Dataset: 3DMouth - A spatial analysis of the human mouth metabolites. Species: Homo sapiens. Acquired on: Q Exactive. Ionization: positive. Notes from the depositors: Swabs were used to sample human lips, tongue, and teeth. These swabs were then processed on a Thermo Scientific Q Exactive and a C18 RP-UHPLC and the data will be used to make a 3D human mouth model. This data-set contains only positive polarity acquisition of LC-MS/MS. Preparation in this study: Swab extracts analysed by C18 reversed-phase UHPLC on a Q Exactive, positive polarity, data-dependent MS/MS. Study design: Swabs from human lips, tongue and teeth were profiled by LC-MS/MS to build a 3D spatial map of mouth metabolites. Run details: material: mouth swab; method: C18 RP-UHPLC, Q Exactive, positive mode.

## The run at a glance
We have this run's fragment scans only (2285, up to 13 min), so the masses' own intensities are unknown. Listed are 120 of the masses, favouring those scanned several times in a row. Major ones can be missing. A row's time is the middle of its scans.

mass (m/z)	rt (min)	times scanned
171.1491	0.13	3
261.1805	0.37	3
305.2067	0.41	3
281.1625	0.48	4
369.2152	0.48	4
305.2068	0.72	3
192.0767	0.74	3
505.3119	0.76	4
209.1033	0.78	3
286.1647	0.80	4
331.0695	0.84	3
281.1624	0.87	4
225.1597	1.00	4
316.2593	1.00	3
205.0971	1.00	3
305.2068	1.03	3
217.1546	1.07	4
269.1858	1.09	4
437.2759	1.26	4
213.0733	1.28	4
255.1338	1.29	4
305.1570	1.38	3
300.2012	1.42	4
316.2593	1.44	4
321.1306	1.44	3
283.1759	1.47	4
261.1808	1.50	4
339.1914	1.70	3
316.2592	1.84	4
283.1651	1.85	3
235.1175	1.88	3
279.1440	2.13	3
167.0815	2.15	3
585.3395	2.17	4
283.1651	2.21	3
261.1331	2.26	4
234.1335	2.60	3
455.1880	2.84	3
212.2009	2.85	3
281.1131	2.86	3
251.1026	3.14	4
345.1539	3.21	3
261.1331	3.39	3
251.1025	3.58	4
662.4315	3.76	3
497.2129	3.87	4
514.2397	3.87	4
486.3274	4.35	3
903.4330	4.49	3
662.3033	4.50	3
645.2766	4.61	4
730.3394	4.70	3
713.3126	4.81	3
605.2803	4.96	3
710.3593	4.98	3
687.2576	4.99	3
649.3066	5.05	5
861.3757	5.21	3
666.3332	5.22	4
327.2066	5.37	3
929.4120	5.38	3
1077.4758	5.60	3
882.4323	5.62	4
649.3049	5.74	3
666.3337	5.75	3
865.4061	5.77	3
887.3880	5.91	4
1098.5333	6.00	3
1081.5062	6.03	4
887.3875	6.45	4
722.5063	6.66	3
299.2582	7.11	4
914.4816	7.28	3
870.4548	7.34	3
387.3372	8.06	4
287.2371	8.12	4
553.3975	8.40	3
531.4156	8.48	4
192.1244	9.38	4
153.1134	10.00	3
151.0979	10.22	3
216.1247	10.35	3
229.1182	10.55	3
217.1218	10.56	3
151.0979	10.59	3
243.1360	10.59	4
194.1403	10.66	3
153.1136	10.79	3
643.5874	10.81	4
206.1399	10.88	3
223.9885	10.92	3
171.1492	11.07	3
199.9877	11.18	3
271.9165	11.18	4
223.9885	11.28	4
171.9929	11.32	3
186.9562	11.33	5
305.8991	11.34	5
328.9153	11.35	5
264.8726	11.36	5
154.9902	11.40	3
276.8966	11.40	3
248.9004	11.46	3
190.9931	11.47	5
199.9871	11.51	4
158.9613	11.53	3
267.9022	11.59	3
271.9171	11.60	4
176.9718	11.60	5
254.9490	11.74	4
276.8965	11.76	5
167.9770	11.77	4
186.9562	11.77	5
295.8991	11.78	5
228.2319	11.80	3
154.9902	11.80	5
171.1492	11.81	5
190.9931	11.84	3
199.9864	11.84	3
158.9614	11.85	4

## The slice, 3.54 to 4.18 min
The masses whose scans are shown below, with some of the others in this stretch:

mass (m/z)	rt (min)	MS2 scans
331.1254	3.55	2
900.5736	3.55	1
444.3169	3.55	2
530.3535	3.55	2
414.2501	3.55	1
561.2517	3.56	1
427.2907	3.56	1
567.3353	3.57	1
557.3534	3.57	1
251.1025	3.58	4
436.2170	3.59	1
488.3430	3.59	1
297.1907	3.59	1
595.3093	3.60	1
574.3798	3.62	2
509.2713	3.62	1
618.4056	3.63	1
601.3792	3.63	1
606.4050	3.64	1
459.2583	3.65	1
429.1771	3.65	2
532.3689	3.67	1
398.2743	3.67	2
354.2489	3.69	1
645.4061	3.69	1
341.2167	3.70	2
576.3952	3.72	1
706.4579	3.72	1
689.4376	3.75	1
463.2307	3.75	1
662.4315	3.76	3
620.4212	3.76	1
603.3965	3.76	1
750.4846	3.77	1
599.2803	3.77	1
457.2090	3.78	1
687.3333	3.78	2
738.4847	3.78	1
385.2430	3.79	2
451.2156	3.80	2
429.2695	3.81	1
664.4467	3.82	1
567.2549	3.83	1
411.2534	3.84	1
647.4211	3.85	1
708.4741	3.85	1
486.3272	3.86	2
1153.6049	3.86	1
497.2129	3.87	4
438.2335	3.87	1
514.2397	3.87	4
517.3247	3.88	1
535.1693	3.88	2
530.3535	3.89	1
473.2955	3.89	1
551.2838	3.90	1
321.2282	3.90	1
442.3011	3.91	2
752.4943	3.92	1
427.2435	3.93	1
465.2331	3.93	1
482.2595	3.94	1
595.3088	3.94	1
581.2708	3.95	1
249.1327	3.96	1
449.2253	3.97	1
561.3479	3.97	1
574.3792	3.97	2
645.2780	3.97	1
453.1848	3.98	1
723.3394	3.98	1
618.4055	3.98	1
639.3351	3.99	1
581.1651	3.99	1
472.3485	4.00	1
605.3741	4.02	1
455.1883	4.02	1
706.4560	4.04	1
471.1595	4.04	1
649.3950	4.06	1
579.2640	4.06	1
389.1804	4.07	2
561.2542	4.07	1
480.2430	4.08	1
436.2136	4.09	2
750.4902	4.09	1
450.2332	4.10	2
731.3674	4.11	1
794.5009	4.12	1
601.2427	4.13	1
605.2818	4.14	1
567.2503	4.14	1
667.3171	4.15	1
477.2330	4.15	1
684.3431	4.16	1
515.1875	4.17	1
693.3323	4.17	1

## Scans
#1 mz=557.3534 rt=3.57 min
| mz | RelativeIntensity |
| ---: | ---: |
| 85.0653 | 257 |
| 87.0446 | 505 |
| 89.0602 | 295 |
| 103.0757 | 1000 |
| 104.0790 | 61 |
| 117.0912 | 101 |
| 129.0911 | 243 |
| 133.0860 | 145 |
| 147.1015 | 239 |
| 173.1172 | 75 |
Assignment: [M+H]+ of C26H52O12; best candidate, uncertain: C=CCOCCOCCOCCOCCOCCOCCOCCOCCOCCOCCOCCOC. Class: Organooxygen compounds.
Ranked candidates for C26H52O12 [M+H]+: C=CCOCCOCCOCCOCCOCCOCCOCCOCCOCCOCCOCCOC: 61%; COCCOCCOCCOCCOCCOCCOCCOCCOCCOCCOC1CCCCO1: 6%; C=COCCCOCCOCCOCCOCCOCCOCCOCCOCCOCCOCCOC: 3%; other: 30%
Peaks: 85.0653: C5H9O+; 87.0446: C4H7O2+; 89.0602: C4H9O2+; 103.0757: C5H11O2+; 117.0912: C6H13O2+; 129.0911: C7H13O2+; 133.0860: C6H13O3+; 147.1015: C7H15O3+; 173.1172: C9H17O3+

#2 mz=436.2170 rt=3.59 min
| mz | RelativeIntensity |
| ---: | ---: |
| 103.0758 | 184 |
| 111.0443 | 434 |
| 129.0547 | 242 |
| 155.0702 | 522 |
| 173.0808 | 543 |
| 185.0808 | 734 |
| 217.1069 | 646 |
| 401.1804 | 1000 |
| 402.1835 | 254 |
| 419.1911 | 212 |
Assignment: Likely formula C19H30O10 ([M+NH4]+, ion C19H34NO10+).
Peaks: 103.0758: C5H11O2+; 111.0443: C6H7O2+; 129.0547: C6H9O3+; 173.0808: C8H13O4+; 185.0808: C9H13O4+; 217.1069: C10H17O5+; 401.1804: C19H29O9+; 419.1911: C19H31O10+

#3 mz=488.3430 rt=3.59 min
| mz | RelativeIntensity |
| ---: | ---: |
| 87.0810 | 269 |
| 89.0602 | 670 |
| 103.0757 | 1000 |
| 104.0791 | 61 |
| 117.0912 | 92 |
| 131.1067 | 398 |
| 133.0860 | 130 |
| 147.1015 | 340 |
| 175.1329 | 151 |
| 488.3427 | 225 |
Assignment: Likely formula C22H46O10 ([M+NH4]+, ion C22H50NO10+). Class: Organooxygen compounds.
Ranked candidates for C22H46O10 [M+NH4]+: CCCOCCOCCOCCOCCOCCOCCOCCOCCOCCOC: 49%; COCCOCCOCCOCCOCCOCCOCCOCCOCCOC(C)C: 14%; other: 37%
Peaks: 87.0810: C5H11O+; 89.0602: C4H9O2+; 103.0757: C5H11O2+; 117.0912: C6H13O2+; 131.1067: C7H15O2+; 133.0860: C6H13O3+; 147.1015: C7H15O3+; 175.1329: C9H19O3+; 488.3427: C22H50NO10+ precursor

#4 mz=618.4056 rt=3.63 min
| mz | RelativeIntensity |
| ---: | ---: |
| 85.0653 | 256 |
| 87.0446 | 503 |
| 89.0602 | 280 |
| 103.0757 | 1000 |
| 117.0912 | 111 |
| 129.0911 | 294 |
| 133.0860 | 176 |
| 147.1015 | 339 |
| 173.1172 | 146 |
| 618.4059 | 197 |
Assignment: [M+NH4]+ of C28H56O13; best candidate, uncertain: C=CCOCCOCCOCCOCCOCCOCCOCCOCCOCCOCCOCCOCCOC. Class: Organooxygen compounds.
Ranked candidates for C28H56O13 [M+NH4]+: C=CCOCCOCCOCCOCCOCCOCCOCCOCCOCCOCCOCCOCCOC: 58%; COCCOCCOCCOCCOCCOCCOCCOCCOCCOCCOCCOC1CCCCO1: 5%; C=COCCCOCCOCCOCCOCCOCCOCCOCCOCCOCCOCCOCCOC: 3%; other: 34%
Peaks: 85.0653: C5H9O+; 87.0446: C4H7O2+; 89.0602: C4H9O2+; 103.0757: C5H11O2+; 117.0912: C6H13O2+; 129.0911: C7H13O2+; 133.0860: C6H13O3+; 147.1015: C7H15O3+; 173.1172: C9H17O3+; 618.4059: C28H60NO13+ precursor

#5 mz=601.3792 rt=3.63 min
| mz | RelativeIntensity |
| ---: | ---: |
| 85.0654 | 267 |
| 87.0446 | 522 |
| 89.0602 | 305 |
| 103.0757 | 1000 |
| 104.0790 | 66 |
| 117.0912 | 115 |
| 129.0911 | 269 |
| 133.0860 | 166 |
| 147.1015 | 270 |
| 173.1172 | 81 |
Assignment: Elutes with scan 4, and the two masses fit one molecule, C28H56O13, as [M+NH4]+ there and [M+H]+ here. The ion is then C28H57O13+.
Peaks: 85.0654: C5H9O+; 87.0446: C4H7O2+; 89.0602: C4H9O2+; 103.0757: C5H11O2+; 117.0912: C6H13O2+; 129.0911: C7H13O2+; 133.0860: C6H13O3+; 147.1015: C7H15O3+; 173.1172: C9H17O3+

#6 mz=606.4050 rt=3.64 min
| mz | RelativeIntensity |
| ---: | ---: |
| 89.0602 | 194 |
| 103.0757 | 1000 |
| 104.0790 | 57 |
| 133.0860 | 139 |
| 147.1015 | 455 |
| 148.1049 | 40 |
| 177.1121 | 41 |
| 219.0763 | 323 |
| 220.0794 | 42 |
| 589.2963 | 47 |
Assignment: Likely formula C27H56O13 ([M+NH4]+, ion C27H60NO13+). Class: Organooxygen compounds.
Peaks: 89.0602: C4H9O2+; 103.0757: C5H11O2+; 133.0860: C6H13O3+; 147.1015: C7H15O3+; 177.1121: C8H17O4+

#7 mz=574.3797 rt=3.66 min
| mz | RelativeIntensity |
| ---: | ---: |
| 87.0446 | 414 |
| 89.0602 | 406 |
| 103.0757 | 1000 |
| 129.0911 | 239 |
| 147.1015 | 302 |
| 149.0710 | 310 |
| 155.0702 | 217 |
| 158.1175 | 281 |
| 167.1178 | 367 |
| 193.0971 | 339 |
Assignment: Elutes with scan 1, and together they fit one molecule, C26H52O12, as [M+H]+ there and [M+NH4]+ here. So this ion is probably C26H56NO12+.
Peaks: 87.0446: C4H7O2+; 89.0602: C4H9O2+; 103.0757: C5H11O2+; 129.0911: C7H13O2+; 147.1015: C7H15O3+; 158.1175: C8H16NO2+

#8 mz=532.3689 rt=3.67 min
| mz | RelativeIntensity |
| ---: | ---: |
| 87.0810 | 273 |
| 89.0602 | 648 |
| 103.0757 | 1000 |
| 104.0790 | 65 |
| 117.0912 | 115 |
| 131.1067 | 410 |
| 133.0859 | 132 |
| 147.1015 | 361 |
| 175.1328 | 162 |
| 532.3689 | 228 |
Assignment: Likely formula C24H50O11 ([M+NH4]+, ion C24H54NO11+). Class: Organooxygen compounds.
Peaks: 87.0810: C5H11O+; 89.0602: C4H9O2+; 103.0757: C5H11O2+; 117.0912: C6H13O2+; 131.1067: C7H15O2+; 133.0859: C6H13O3+; 147.1015: C7H15O3+; 175.1328: C9H19O3+; 532.3689: C24H54NO11+ precursor

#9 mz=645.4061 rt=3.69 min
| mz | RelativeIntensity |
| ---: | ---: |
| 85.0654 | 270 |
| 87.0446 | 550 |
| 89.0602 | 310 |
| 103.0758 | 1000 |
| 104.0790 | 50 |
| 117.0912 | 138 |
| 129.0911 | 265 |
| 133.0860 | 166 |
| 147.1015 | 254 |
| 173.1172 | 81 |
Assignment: Composition C30H61O14+; not identified further. Class: Organooxygen compounds.
Peaks: 85.0654: C5H9O+; 87.0446: C4H7O2+; 89.0602: C4H9O2+; 103.0758: C5H11O2+; 117.0912: C6H13O2+; 129.0911: C7H13O2+; 133.0860: C6H13O3+; 147.1015: C7H15O3+; 173.1172: C9H17O3+

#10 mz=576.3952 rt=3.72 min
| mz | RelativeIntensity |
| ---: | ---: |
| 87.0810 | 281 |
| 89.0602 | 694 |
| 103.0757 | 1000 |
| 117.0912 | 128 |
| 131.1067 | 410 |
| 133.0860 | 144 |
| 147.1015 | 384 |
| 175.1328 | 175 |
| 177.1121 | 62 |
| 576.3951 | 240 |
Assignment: Likely formula C26H54O12 ([M+NH4]+, ion C26H58NO12+). Class: Organooxygen compounds.
Ranked candidates for C26H54O12 [M+NH4]+: COCCOCCOCCOCCOCCOCCOCCOCCOCCOCCOCCOC(C)C: 7%; CCCOCCOCCOCCOCCOCCOCCOCCOCCOCCOCCOCCOC: 7%; other: 86%
Peaks: 87.0810: C5H11O+; 89.0602: C4H9O2+; 103.0757: C5H11O2+; 117.0912: C6H13O2+; 131.1067: C7H15O2+; 133.0860: C6H13O3+; 147.1015: C7H15O3+; 175.1328: C9H19O3+; 177.1121: C8H17O4+; 576.3951: C26H58NO12+ precursor

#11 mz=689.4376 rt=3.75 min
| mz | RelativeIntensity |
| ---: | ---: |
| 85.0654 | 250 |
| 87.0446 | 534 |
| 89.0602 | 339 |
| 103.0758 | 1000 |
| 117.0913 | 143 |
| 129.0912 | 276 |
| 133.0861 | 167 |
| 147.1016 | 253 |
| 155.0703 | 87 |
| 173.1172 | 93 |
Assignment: Low-mass fragments fit 103.0758 C5H11O2+, 89.0602 C4H9O2+, 87.0446 C4H7O2+, 85.0654 C5H9O+. Formula candidates: C38H61N2O9+ 0.13. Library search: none.

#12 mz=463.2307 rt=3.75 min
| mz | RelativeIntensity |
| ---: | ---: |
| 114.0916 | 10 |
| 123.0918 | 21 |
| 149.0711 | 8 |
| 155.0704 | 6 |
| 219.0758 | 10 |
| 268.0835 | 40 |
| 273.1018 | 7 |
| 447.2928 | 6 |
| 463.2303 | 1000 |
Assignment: Tentative composition C20H40KO9+. Another ion of the same compound would help confirm this.

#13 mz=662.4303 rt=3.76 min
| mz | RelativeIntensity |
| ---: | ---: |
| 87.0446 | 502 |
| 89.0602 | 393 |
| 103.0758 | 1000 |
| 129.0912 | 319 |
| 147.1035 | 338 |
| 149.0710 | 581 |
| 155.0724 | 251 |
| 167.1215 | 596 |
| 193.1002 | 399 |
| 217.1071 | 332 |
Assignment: Likely formula C30H60O14 ([M+NH4]+, ion C30H64NO14+). This scan alone may not settle the call.
Peaks: 87.0446: C4H7O2+; 89.0602: C4H9O2+; 103.0758: C5H11O2+; 129.0912: C7H13O2+; 217.1071: C10H17O5+

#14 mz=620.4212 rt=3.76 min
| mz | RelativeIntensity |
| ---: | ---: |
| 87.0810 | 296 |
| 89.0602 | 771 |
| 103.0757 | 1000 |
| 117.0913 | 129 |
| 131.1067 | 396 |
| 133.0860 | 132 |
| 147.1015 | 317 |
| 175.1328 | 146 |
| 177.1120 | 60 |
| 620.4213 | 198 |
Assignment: Likely formula C28H58O13 ([M+NH4]+, ion C28H62NO13+). Class: Organooxygen compounds.
Peaks: 87.0810: C5H11O+; 89.0602: C4H9O2+; 103.0757: C5H11O2+; 117.0913: C6H13O2+; 131.1067: C7H15O2+; 133.0860: C6H13O3+; 147.1015: C7H15O3+; 175.1328: C9H19O3+; 177.1120: C8H17O4+; 620.4213: C28H62NO13+ precursor

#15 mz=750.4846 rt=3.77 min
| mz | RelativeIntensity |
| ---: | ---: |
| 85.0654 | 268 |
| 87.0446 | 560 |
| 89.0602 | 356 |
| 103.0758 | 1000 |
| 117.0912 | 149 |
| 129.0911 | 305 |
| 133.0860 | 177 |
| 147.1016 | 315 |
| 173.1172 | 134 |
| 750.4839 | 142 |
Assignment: Likely formula C34H68O16 ([M+NH4]+, ion C34H72NO16+). Class: Organooxygen compounds.
Ranked candidates for C34H68O16 [M+NH4]+: C=CCOCCOCCOCCOCCOCCOCCOCCOCCOCCOCCOCCOCCOCCOCCOCCOC: 44%; C=C(C)OCCOCCOCCOCCOCCOCCOCCOCCOCCOCCOCCOCCOCCOCCOCCOC (in silico): 3%; C=COCCCOCCOCCOCCOCCOCCOCCOCCOCCOCCOCCOCCOCCOCCOCCOC: 3%; COCCOCCOCCOCCOCCOCCOCCOCCOCCOCCOCCOCCOCCOCCOC1CCCCO1 (in silico): 3%; other: 47%
Peaks: 85.0654: C5H9O+; 87.0446: C4H7O2+; 89.0602: C4H9O2+; 103.0758: C5H11O2+; 117.0912: C6H13O2+; 129.0911: C7H13O2+; 133.0860: C6H13O3+; 147.1016: C7H15O3+; 173.1172: C9H17O3+; 750.4839: C34H72NO16+ precursor

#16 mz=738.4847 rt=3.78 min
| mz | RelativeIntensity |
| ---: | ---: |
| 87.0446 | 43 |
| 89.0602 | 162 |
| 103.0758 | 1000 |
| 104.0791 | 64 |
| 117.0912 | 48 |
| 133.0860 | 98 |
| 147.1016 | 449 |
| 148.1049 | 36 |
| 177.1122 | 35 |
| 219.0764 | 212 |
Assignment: Low-mass fragments fit 103.0758 C5H11O2+, 89.0602 C4H9O2+. Formula: undetermined. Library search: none.

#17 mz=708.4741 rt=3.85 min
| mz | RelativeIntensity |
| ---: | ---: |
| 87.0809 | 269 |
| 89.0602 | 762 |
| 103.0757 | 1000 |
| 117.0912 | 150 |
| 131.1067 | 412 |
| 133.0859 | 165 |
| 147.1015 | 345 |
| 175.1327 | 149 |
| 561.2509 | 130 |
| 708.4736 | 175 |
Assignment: Likely formula C32H66O15 ([M+NH4]+, ion C32H70NO15+). Class: Organooxygen compounds.
Peaks: 87.0809: C5H11O+; 89.0602: C4H9O2+; 103.0757: C5H11O2+; 117.0912: C6H13O2+; 131.1067: C7H15O2+; 133.0859: C6H13O3+; 147.1015: C7H15O3+; 175.1327: C9H19O3+; 708.4736: C32H70NO15+ precursor

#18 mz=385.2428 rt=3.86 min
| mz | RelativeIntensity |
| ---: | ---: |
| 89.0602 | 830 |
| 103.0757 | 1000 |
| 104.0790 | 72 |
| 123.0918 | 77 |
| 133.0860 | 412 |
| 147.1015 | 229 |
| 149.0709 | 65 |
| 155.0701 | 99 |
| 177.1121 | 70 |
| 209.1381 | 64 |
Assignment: [M+H]+ of C17H36O9; best candidate, uncertain: COCCOCCOCCOCCOCCOCCOCCOCCO. Class: Organooxygen compounds.
Ranked candidates for C17H36O9 [M+H]+: COCCOCCOCCOCCOCCOCCOCCOCCO: 52%; other: 48%
Peaks: 89.0602: C4H9O2+; 103.0757: C5H11O2+; 133.0860: C6H13O3+; 147.1015: C7H15O3+; 177.1121: C8H17O4+; 209.1381: C9H21O5+

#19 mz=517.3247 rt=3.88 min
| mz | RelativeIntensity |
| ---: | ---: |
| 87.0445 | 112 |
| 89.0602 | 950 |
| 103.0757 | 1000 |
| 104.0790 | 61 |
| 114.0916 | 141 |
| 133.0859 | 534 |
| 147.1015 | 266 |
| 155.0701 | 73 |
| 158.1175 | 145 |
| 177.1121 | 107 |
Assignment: Tentative composition C23H49O12+. This scan alone may not settle the call.
Ranked candidates for C23H48O12 [M+H]+: COCCOCCOCCOCCOCCOCCOCCOCCOCCOCCOCCO: 42%; other: 58%
Peaks: 87.0445: C4H7O2+; 89.0602: C4H9O2+; 103.0757: C5H11O2+; 133.0859: C6H13O3+; 147.1015: C7H15O3+; 177.1121: C8H17O4+

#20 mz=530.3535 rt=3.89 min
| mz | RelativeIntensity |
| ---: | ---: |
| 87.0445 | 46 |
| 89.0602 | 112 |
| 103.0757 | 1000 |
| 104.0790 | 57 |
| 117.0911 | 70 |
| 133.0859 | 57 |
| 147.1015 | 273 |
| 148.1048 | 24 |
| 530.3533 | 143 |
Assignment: [M+NH4]+ of C24H48O11; best candidate, uncertain: C=CCOCCOCCOCCOCCOCCOCCOCCOCCOCCOCCOC. Class: Organooxygen compounds.
Ranked candidates for C24H48O11 [M+NH4]+: C=CCOCCOCCOCCOCCOCCOCCOCCOCCOCCOCCOC: 55%; C=COCCCOCCOCCOCCOCCOCCOCCOCCOCCOCCOC: 3%; other: 42%
Peaks: 87.0445: C4H7O2+; 89.0602: C4H9O2+; 103.0757: C5H11O2+; 117.0911: C6H13O2+; 133.0859: C6H13O3+; 147.1015: C7H15O3+; 530.3533: C24H52NO11+ precursor

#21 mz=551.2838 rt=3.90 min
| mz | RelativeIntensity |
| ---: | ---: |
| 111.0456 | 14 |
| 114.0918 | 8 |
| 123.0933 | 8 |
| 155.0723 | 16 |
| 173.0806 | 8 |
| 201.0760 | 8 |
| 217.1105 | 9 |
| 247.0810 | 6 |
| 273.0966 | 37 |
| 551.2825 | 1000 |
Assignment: Comes out with scan 20, and the two masses fit one molecule, C24H48O11, as [M+NH4]+ there and [M+K]+ here. That would make the ion C24H48KO11+.
Peaks: 173.0806: C8H13O4+; 201.0760: C9H13O5+; 247.0810: C10H15O7+; 273.0966: C12H17O7+; 551.2825: C24H48KO11+ precursor

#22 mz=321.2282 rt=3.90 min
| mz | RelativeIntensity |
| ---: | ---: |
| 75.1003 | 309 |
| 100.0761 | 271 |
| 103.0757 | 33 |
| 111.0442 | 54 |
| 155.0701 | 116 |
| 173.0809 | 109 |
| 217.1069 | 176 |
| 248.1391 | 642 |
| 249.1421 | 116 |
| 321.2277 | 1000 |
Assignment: Tentatively CCN(CC)C(=O)Nc1ccc(C)c(NC(=O)N(CC)CC)c1 or a related isomer (C17H28N4O2, [M+H]+).
Ranked candidates for C17H28N4O2 [M+H]+: CCN(CC)C(=O)Nc1ccc(C)c(NC(=O)N(CC)CC)c1: 31%; CCN(CC)C(=O)Nc1cccc(NC(=O)N(CC)CC)c1C: 4%; other: 65%
Peaks: 100.0761: C5H10NO+; 103.0757: C5H11O2+; 111.0442: C6H7O2+; 248.1391: C13H18N3O2+; 321.2277: C17H29N4O2+ precursor

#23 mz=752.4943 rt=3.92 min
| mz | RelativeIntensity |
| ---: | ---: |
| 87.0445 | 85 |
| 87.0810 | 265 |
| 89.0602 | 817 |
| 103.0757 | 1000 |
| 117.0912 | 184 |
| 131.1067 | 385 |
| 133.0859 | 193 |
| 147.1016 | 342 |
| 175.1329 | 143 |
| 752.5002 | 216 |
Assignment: Low-mass fragments fit 103.0757 C5H11O2+, 89.0602 C4H9O2+, 87.0810 C5H11O+, 87.0445 C4H7O2+. Formula: undetermined. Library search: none.

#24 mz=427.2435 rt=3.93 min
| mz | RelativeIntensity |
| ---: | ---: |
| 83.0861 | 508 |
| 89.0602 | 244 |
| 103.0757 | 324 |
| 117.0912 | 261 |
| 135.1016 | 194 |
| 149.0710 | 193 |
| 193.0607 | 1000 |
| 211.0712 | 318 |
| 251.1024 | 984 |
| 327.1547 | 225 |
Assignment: Tentative composition C21H35N2O7+.
Peaks: 83.0861: C6H11+; 89.0602: C4H9O2+; 103.0757: C5H11O2+; 117.0912: C6H13O2+; 135.1016: C6H15O3+; 149.0710: C8H9N2O+; 193.0607: C9H9N2O3+; 211.0712: C9H11N2O4+; 251.1024: C12H15N2O4+; 327.1547: C15H23N2O6+

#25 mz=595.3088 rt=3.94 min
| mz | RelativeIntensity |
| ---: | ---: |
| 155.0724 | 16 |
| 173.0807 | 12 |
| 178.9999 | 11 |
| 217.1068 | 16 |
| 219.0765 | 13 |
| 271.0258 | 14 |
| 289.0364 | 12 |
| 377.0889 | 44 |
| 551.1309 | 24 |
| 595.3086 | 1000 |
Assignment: Composition C26H52KO12+; not identified further. Another ion of the same compound would help confirm this.

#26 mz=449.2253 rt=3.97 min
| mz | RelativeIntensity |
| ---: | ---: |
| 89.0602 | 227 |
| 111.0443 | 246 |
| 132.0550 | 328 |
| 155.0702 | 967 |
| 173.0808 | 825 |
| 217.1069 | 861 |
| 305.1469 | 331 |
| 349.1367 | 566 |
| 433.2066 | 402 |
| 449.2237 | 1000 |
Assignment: Low-mass fragments fit 89.0602 C4H9O2+. Formula: undetermined. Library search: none.

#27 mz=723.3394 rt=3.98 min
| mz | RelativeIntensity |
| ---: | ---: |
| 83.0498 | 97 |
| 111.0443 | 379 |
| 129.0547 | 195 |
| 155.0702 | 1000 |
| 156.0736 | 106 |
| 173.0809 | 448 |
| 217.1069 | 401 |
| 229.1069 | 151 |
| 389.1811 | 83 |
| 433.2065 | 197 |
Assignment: Low-mass fragments fit 83.0498 C5H7O+. Formula: undetermined. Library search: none.

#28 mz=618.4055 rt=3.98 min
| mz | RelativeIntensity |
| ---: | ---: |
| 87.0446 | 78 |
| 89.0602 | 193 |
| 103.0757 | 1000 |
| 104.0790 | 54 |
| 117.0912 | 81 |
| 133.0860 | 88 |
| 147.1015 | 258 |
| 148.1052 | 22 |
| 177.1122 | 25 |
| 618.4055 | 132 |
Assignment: [M+NH4]+ of C28H56O13; best candidate, uncertain: C=CCOCCOCCOCCOCCOCCOCCOCCOCCOCCOCCOCCOCCOC. Class: Organooxygen compounds.
Ranked candidates for C28H56O13 [M+NH4]+: C=CCOCCOCCOCCOCCOCCOCCOCCOCCOCCOCCOCCOCCOC: 57%; COCCOCCOCCOCCOCCOCCOCCOCCOCCOCCOCCOC1CCCCO1: 5%; C=COCCCOCCOCCOCCOCCOCCOCCOCCOCCOCCOCCOCCOC: 3%; other: 35%
Peaks: 87.0446: C4H7O2+; 89.0602: C4H9O2+; 103.0757: C5H11O2+; 117.0912: C6H13O2+; 133.0860: C6H13O3+; 147.1015: C7H15O3+; 618.4055: C28H60NO13+ precursor

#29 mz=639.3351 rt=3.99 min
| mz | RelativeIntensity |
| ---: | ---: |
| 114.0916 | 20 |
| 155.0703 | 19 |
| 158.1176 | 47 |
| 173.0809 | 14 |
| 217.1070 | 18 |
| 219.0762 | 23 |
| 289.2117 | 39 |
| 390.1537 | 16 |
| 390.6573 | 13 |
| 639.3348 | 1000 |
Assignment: Comes out with scan 28, and together they fit one molecule, C28H56O13, as [M+NH4]+ there and [M+K]+ here. The ion is then C28H56KO13+.

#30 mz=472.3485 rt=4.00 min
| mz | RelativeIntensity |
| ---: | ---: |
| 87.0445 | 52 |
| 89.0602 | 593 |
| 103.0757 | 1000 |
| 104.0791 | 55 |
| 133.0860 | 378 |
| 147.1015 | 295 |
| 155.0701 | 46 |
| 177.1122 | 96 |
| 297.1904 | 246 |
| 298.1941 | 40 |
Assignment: Tentative composition C22H50NO9+. The call may need more than this one scan.
Ranked candidates for C22H46O9 [M+NH4]+: CCCCCCOCCOCCOCCOCCOCCOCCOCCOCCO: 10%; CCC(C)CCOCCOCCOCCOCCOCCOCCOCCOCCO: 4%; other: 86%
Peaks: 87.0445: C4H7O2+; 89.0602: C4H9O2+; 103.0757: C5H11O2+; 133.0860: C6H13O3+; 147.1015: C7H15O3+; 177.1122: C8H17O4+; 297.1904: C13H29O7+

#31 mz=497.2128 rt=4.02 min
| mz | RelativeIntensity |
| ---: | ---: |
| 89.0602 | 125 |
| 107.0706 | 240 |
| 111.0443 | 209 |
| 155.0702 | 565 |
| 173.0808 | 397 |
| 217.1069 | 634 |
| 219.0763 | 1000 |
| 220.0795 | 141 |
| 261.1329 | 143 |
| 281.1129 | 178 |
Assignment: Likely magnesium adduct ion: MgC17H37N4O9S+.

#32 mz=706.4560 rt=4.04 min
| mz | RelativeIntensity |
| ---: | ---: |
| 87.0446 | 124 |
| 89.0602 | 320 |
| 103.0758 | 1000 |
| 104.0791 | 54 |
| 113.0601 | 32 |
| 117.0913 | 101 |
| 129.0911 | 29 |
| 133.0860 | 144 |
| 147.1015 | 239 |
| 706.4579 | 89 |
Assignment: Tentative composition C32H68NO15+.
Peaks: 87.0446: C4H7O2+; 89.0602: C4H9O2+; 103.0758: C5H11O2+; 117.0913: C6H13O2+; 133.0860: C6H13O3+; 147.1015: C7H15O3+; 706.4579: C32H68NO15+ precursor

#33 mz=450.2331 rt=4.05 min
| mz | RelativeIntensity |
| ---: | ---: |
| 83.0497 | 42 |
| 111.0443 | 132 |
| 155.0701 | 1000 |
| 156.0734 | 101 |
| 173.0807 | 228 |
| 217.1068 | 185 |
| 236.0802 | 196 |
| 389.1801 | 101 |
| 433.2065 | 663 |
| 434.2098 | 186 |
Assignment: [M+NH4]+ of C20H32O10, probably 1,4,7,14,17,20-hexaoxacyclohexacosane-8,13,21,26-tetrone, O=C1CCCCC(=O)OCCOCCOC(=O)CCCCC(=O)OCCOCCO1. Class: Carboxylic acids and derivatives.
Ranked candidates for C20H32O10 [M+NH4]+: 1,4,7,14,17,20-hexaoxacyclohexacosane-8,13,21,26-tetrone, O=C1CCCCC(=O)OCCOCCOC(=O)CCCCC(=O)OCCOCCO1: 74%; other: 26%
Peaks: 83.0497: C5H7O+; 111.0443: C6H7O2+; 173.0807: C8H13O4+; 217.1068: C10H17O5+; 389.1801: C18H29O9+; 433.2065: C20H33O10+

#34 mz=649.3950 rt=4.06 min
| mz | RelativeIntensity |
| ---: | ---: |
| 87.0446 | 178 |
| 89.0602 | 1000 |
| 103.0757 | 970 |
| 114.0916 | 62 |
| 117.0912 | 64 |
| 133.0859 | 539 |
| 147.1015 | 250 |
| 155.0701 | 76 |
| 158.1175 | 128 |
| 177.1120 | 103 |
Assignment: Low-mass fragments fit 103.0757 C5H11O2+, 89.0602 C4H9O2+, 87.0446 C4H7O2+. Formula: undetermined. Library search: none.

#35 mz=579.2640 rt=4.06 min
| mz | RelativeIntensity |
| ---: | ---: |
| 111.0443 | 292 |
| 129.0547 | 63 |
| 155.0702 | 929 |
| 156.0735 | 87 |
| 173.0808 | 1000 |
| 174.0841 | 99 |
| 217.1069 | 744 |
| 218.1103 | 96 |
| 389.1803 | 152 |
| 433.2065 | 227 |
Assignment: Likely formula C26H42O14 ([M+H]+, ion C26H43O14+).
Ranked candidates for C26H42O14 [M+H]+: O=C(O)CCCCC(=O)OCCOCCOC(=O)CCCCC(=O)OCCOCCOC(=O)CCCCC(=O)O (in silico): 18%; other: 82%
Peaks: 111.0443: C6H7O2+; 129.0547: C6H9O3+; 173.0808: C8H13O4+; 217.1069: C10H17O5+; 389.1803: C18H29O9+; 433.2065: C20H33O10+

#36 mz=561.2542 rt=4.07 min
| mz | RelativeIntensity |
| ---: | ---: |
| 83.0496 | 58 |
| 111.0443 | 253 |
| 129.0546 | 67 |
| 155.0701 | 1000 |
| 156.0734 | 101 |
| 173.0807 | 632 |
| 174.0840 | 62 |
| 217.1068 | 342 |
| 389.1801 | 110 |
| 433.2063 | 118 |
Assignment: Elutes with scan 35, and the two masses fit one molecule, C26H42O14, as [M+H]+ there and [M+H-H2O]+ here. From this scan alone: Low-mass fragments fit 83.0496 C5H7O+. Formula: undetermined. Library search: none.

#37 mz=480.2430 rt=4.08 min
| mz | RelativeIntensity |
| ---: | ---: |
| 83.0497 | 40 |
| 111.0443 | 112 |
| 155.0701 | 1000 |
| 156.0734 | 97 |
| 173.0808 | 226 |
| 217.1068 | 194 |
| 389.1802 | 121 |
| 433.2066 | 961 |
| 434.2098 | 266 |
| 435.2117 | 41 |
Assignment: Tentative composition C21H38NO11+.
Peaks: 83.0497: C5H7O+; 111.0443: C6H7O2+; 173.0808: C8H13O4+; 217.1068: C10H17O5+; 389.1802: C18H29O9+; 433.2066: C20H33O10+

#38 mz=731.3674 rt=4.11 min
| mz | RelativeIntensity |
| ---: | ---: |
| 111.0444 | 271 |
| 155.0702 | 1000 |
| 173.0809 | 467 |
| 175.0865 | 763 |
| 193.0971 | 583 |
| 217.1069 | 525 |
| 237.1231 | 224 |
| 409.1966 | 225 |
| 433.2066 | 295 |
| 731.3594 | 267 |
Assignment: Low-mass fragments fit 111.0444 C6H7O2+. Formula: undetermined. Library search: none.

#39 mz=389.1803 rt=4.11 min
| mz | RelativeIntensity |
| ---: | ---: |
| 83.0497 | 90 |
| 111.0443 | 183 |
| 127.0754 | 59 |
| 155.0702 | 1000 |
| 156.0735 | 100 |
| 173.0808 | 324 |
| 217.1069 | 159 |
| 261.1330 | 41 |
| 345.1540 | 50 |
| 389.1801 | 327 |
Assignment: Tentative composition C18H29O9+. Possibly formed in the source.
Peaks: 83.0497: C5H7O+; 111.0443: C6H7O2+; 127.0754: C7H11O2+; 173.0808: C8H13O4+; 217.1069: C10H17O5+; 261.1330: C12H21O6+; 345.1540: C16H25O8+; 389.1801: C18H29O9+ precursor

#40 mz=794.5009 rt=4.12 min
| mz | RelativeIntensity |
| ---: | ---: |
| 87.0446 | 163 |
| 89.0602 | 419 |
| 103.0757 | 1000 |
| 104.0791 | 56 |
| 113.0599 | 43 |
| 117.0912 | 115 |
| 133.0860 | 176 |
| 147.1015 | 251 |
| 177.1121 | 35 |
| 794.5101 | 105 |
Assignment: Low-mass fragments fit 103.0757 C5H11O2+, 89.0602 C4H9O2+, 87.0446 C4H7O2+. Formula: undetermined. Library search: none.

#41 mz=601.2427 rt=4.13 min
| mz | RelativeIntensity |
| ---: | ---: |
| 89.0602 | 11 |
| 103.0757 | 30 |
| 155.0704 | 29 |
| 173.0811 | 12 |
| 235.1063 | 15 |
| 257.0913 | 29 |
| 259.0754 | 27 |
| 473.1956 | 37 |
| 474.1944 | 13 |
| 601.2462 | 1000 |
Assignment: Low-mass fragments fit 103.0757 C5H11O2+, 89.0602 C4H9O2+. Formula: undetermined. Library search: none.

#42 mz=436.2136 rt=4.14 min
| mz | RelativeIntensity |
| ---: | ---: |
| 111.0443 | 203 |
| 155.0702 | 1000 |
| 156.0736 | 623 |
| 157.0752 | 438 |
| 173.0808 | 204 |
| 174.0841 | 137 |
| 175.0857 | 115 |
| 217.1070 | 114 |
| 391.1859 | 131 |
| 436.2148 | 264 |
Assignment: Likely magnesium adduct ion: MgC16H34N3O9+.

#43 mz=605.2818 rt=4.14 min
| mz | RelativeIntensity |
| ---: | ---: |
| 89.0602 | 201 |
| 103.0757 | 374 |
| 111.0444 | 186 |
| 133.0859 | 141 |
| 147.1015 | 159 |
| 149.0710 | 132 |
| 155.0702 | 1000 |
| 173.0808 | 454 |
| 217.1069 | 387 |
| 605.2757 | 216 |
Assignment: Tentative composition C28H45O14+. This scan alone may not settle the call.
Peaks: 89.0602: C4H9O2+; 103.0757: C5H11O2+; 111.0444: C6H7O2+; 133.0859: C6H13O3+; 147.1015: C7H15O3+; 173.0808: C8H13O4+; 217.1069: C10H17O5+; 605.2757: C28H45O14+ precursor

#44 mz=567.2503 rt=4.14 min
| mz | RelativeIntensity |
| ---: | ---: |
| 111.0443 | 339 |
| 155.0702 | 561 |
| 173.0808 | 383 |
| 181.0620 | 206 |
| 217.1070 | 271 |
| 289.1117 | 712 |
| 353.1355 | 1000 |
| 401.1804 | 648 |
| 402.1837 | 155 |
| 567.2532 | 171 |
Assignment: Formula: undetermined. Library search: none.

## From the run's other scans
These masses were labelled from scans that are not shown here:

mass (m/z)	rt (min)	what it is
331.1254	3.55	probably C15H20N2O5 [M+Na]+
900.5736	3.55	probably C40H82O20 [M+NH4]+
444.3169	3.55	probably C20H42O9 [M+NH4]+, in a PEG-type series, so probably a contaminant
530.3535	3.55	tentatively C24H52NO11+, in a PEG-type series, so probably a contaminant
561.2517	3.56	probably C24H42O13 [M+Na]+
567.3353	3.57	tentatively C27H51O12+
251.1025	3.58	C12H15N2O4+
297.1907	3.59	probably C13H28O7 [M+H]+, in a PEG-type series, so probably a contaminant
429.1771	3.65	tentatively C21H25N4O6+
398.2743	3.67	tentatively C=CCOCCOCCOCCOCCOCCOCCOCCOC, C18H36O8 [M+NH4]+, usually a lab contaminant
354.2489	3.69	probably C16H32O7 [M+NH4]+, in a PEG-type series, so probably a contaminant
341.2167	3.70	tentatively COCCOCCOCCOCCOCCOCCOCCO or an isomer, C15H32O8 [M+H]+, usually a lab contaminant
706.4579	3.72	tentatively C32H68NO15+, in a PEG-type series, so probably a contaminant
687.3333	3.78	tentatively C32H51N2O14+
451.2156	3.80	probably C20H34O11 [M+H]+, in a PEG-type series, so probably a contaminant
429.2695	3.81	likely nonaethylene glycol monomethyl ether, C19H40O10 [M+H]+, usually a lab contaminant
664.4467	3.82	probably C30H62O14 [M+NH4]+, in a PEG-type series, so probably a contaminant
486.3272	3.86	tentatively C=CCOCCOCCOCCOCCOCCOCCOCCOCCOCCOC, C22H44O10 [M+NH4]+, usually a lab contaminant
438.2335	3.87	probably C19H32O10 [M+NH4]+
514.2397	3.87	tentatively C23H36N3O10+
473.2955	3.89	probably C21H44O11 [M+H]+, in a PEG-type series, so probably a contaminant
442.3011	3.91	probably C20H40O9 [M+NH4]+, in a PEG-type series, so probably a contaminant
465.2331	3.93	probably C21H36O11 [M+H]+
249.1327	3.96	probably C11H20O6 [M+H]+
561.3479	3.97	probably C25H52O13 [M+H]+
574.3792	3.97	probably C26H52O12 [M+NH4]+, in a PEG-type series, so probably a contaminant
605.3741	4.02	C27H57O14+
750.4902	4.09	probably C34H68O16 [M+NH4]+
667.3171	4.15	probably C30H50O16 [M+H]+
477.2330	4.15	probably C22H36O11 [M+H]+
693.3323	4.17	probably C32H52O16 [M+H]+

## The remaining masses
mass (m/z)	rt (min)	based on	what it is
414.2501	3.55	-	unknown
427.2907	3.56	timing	probably [M+H]+ of the molecule that gives 444.3169 (C20H42O9), in a PEG-type series, so probably a contaminant
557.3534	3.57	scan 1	tentatively C=CCOCCOCCOCCOCCOCCOCCOCCOCCOCCOCCOCCOC, C26H52O12 [M+H]+, usually a lab contaminant
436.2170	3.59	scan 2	probably C19H30O10 [M+NH4]+
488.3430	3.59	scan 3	probably C22H46O10 [M+NH4]+, in a PEG-type series, so probably a contaminant
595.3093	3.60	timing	probably [M+K]+ of the molecule that gives 557.3534 (tentatively C=CCOCCOCCOCCOCCOCCOCCOCCOCCOCCOCCOCCOC), usually a lab contaminant
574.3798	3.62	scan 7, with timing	probably [M+NH4]+ of the molecule that gives 557.3534 (tentatively C=CCOCCOCCOCCOCCOCCOCCOCCOCCOCCOCCOCCOC), usually a lab contaminant
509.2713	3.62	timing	probably [M+K]+ of the molecule that gives 488.3430 (C22H46O10), in a PEG-type series, so probably a contaminant
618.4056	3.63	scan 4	tentatively C=CCOCCOCCOCCOCCOCCOCCOCCOCCOCCOCCOCCOCCOC, C28H56O13 [M+NH4]+, usually a lab contaminant
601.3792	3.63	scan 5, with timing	probably [M+H]+ of the molecule that gives 618.4056 (tentatively C=CCOCCOCCOCCOCCOCCOCCOCCOCCOCCOCCOCCOCCOC), usually a lab contaminant
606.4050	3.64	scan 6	probably C27H56O13 [M+NH4]+
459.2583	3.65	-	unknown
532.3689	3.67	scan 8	probably C24H50O11 [M+NH4]+, in a PEG-type series, so probably a contaminant
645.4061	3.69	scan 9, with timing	probably [M+H]+ of the molecule that gives 662.4315 (C30H60O14), in a PEG-type series, so probably a contaminant
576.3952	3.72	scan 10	probably C26H54O12 [M+NH4]+, in a PEG-type series, so probably a contaminant
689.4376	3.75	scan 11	unknown
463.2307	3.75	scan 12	tentatively C20H40KO9+, in a PEG-type series, so probably a contaminant
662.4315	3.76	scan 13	probably C30H60O14 [M+NH4]+, in a PEG-type series, so probably a contaminant
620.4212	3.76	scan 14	probably C28H58O13 [M+NH4]+, in a PEG-type series, so probably a contaminant
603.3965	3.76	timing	probably [M+H]+ of the molecule that gives 620.4212 (C28H58O13), in a PEG-type series, so probably a contaminant
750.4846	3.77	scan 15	probably C34H68O16 [M+NH4]+, in a PEG-type series, so probably a contaminant
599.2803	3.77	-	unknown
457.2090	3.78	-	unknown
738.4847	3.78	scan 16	unknown
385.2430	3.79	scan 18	tentatively COCCOCCOCCOCCOCCOCCOCCOCCO, C17H36O9 [M+H]+, usually a lab contaminant
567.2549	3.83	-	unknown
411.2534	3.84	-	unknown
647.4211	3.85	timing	probably [M+H]+ of the molecule that gives 664.4467 (C30H62O14), in a PEG-type series, so probably a contaminant
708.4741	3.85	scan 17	probably C32H66O15 [M+NH4]+, in a PEG-type series, so probably a contaminant
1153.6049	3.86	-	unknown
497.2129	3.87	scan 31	probably a magnesium adduct ion
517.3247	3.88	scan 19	tentatively C23H49O12+
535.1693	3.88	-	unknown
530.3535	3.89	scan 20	tentatively C=CCOCCOCCOCCOCCOCCOCCOCCOCCOCCOCCOC, C24H48O11 [M+NH4]+, usually a lab contaminant
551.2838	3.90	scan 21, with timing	probably [M+K]+ of the molecule that gives 530.3535 (tentatively C=CCOCCOCCOCCOCCOCCOCCOCCOCCOCCOCCOC), usually a lab contaminant
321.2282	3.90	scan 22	tentatively CCN(CC)C(=O)Nc1ccc(C)c(NC(=O)N(CC)CC)c1 or an isomer, C17H28N4O2 [M+H]+
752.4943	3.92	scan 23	unknown
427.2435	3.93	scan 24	tentatively C21H35N2O7+
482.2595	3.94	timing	probably [M+NH4]+ of the molecule that gives 465.2331 (C21H36O11)
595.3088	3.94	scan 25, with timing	probably [M+K]+ of the molecule that gives 574.3792 (C26H52O12), in a PEG-type series, so probably a contaminant
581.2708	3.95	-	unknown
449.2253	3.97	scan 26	unknown
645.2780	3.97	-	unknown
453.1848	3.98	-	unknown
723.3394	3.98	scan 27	unknown
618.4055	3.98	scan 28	tentatively C=CCOCCOCCOCCOCCOCCOCCOCCOCCOCCOCCOCCOCCOC, C28H56O13 [M+NH4]+, usually a lab contaminant
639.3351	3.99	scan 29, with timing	probably [M+K]+ of the molecule that gives 618.4055 (tentatively C=CCOCCOCCOCCOCCOCCOCCOCCOCCOCCOCCOCCOCCOC), usually a lab contaminant
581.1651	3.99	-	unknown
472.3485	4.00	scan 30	tentatively C22H50NO9+
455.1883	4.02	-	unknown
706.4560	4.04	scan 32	tentatively C32H68NO15+, in a PEG-type series, so probably a contaminant
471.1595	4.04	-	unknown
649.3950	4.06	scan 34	unknown
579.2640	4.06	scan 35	probably C26H42O14 [M+H]+
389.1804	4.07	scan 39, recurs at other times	tentatively C18H29O9+ (perhaps background, or a peak's tail)
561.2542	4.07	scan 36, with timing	probably [M+H-H2O]+ of the molecule that gives 579.2640 (C26H42O14)
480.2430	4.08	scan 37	tentatively C21H38NO11+
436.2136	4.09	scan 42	probably a magnesium adduct ion
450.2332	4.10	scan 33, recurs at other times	likely 1,4,7,14,17,20-hexaoxacyclohexacosane-8,13,21,26-tetrone, C20H32O10 [M+NH4]+, usually a lab contaminant (perhaps background, or a peak's tail)
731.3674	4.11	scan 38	unknown
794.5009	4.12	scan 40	unknown
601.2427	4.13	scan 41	unknown
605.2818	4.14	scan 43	tentatively C28H45O14+
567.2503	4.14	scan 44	unknown
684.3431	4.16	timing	probably [M+NH4]+ of the molecule that gives 667.3171 (C30H50O16)
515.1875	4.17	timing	probably [M+K]+ of the molecule that gives 477.2330 (C22H36O11)

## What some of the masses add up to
- At 3.55 min, 2 masses probably come from one molecule, C20H42O9, in a PEG-type series, so probably a contaminant: 444.3169 [M+NH4]+ and 427.2907 [M+H]+.
- At 3.57 min, 3 masses probably come from one molecule, tentatively C=CCOCCOCCOCCOCCOCCOCCOCCOCCOCCOCCOCCOC (C26H52O12), usually a lab contaminant: 557.3534 [M+H]+, 574.3798 [M+NH4]+ and 595.3093 [M+K]+.
- At 3.59 min, 2 masses probably come from one molecule, C22H46O10, in a PEG-type series, so probably a contaminant: 488.3430 [M+NH4]+ and 509.2713 [M+K]+.
- At 3.63 min, 2 masses probably come from one molecule, tentatively C=CCOCCOCCOCCOCCOCCOCCOCCOCCOCCOCCOCCOCCOC (C28H56O13), usually a lab contaminant: 618.4056 [M+NH4]+ and 601.3792 [M+H]+.
- At 3.76 min, 2 masses probably come from one molecule, C30H60O14, in a PEG-type series, so probably a contaminant: 662.4315 [M+NH4]+ and 645.4061 [M+H]+.
- At 3.76 min, 2 masses probably come from one molecule, C28H58O13, in a PEG-type series, so probably a contaminant: 620.4212 [M+NH4]+ and 603.3965 [M+H]+.
- At 3.82 min, 2 masses probably come from one molecule, C30H62O14, in a PEG-type series, so probably a contaminant: 664.4467 [M+NH4]+ and 647.4211 [M+H]+.
- At 3.89 min, 2 masses probably come from one molecule, tentatively C=CCOCCOCCOCCOCCOCCOCCOCCOCCOCCOCCOC (C24H48O11), usually a lab contaminant: 530.3535 [M+NH4]+ and 551.2838 [M+K]+.
- At 3.93 min, 2 masses probably come from one molecule, C21H36O11: 465.2331 [M+H]+ and 482.2595 [M+NH4]+.
- At 3.97 min, 2 masses probably come from one molecule, C26H52O12, in a PEG-type series, so probably a contaminant: 574.3792 [M+NH4]+ and 595.3088 [M+K]+.
- At 3.98 min, 2 masses probably come from one molecule, tentatively C=CCOCCOCCOCCOCCOCCOCCOCCOCCOCCOCCOCCOCCOC (C28H56O13), usually a lab contaminant: 618.4055 [M+NH4]+ and 639.3351 [M+K]+.
- At 4.06 min, 2 masses probably come from one molecule, C26H42O14: 579.2640 [M+H]+ and 561.2542 [M+H-H2O]+.
- At 4.15 min, 2 masses probably come from one molecule, C30H50O16: 667.3171 [M+H]+ and 684.3431 [M+NH4]+.
- At 4.15 min, 2 masses probably come from one molecule, C22H36O11: 477.2330 [M+H]+ and 515.1875 [M+K]+.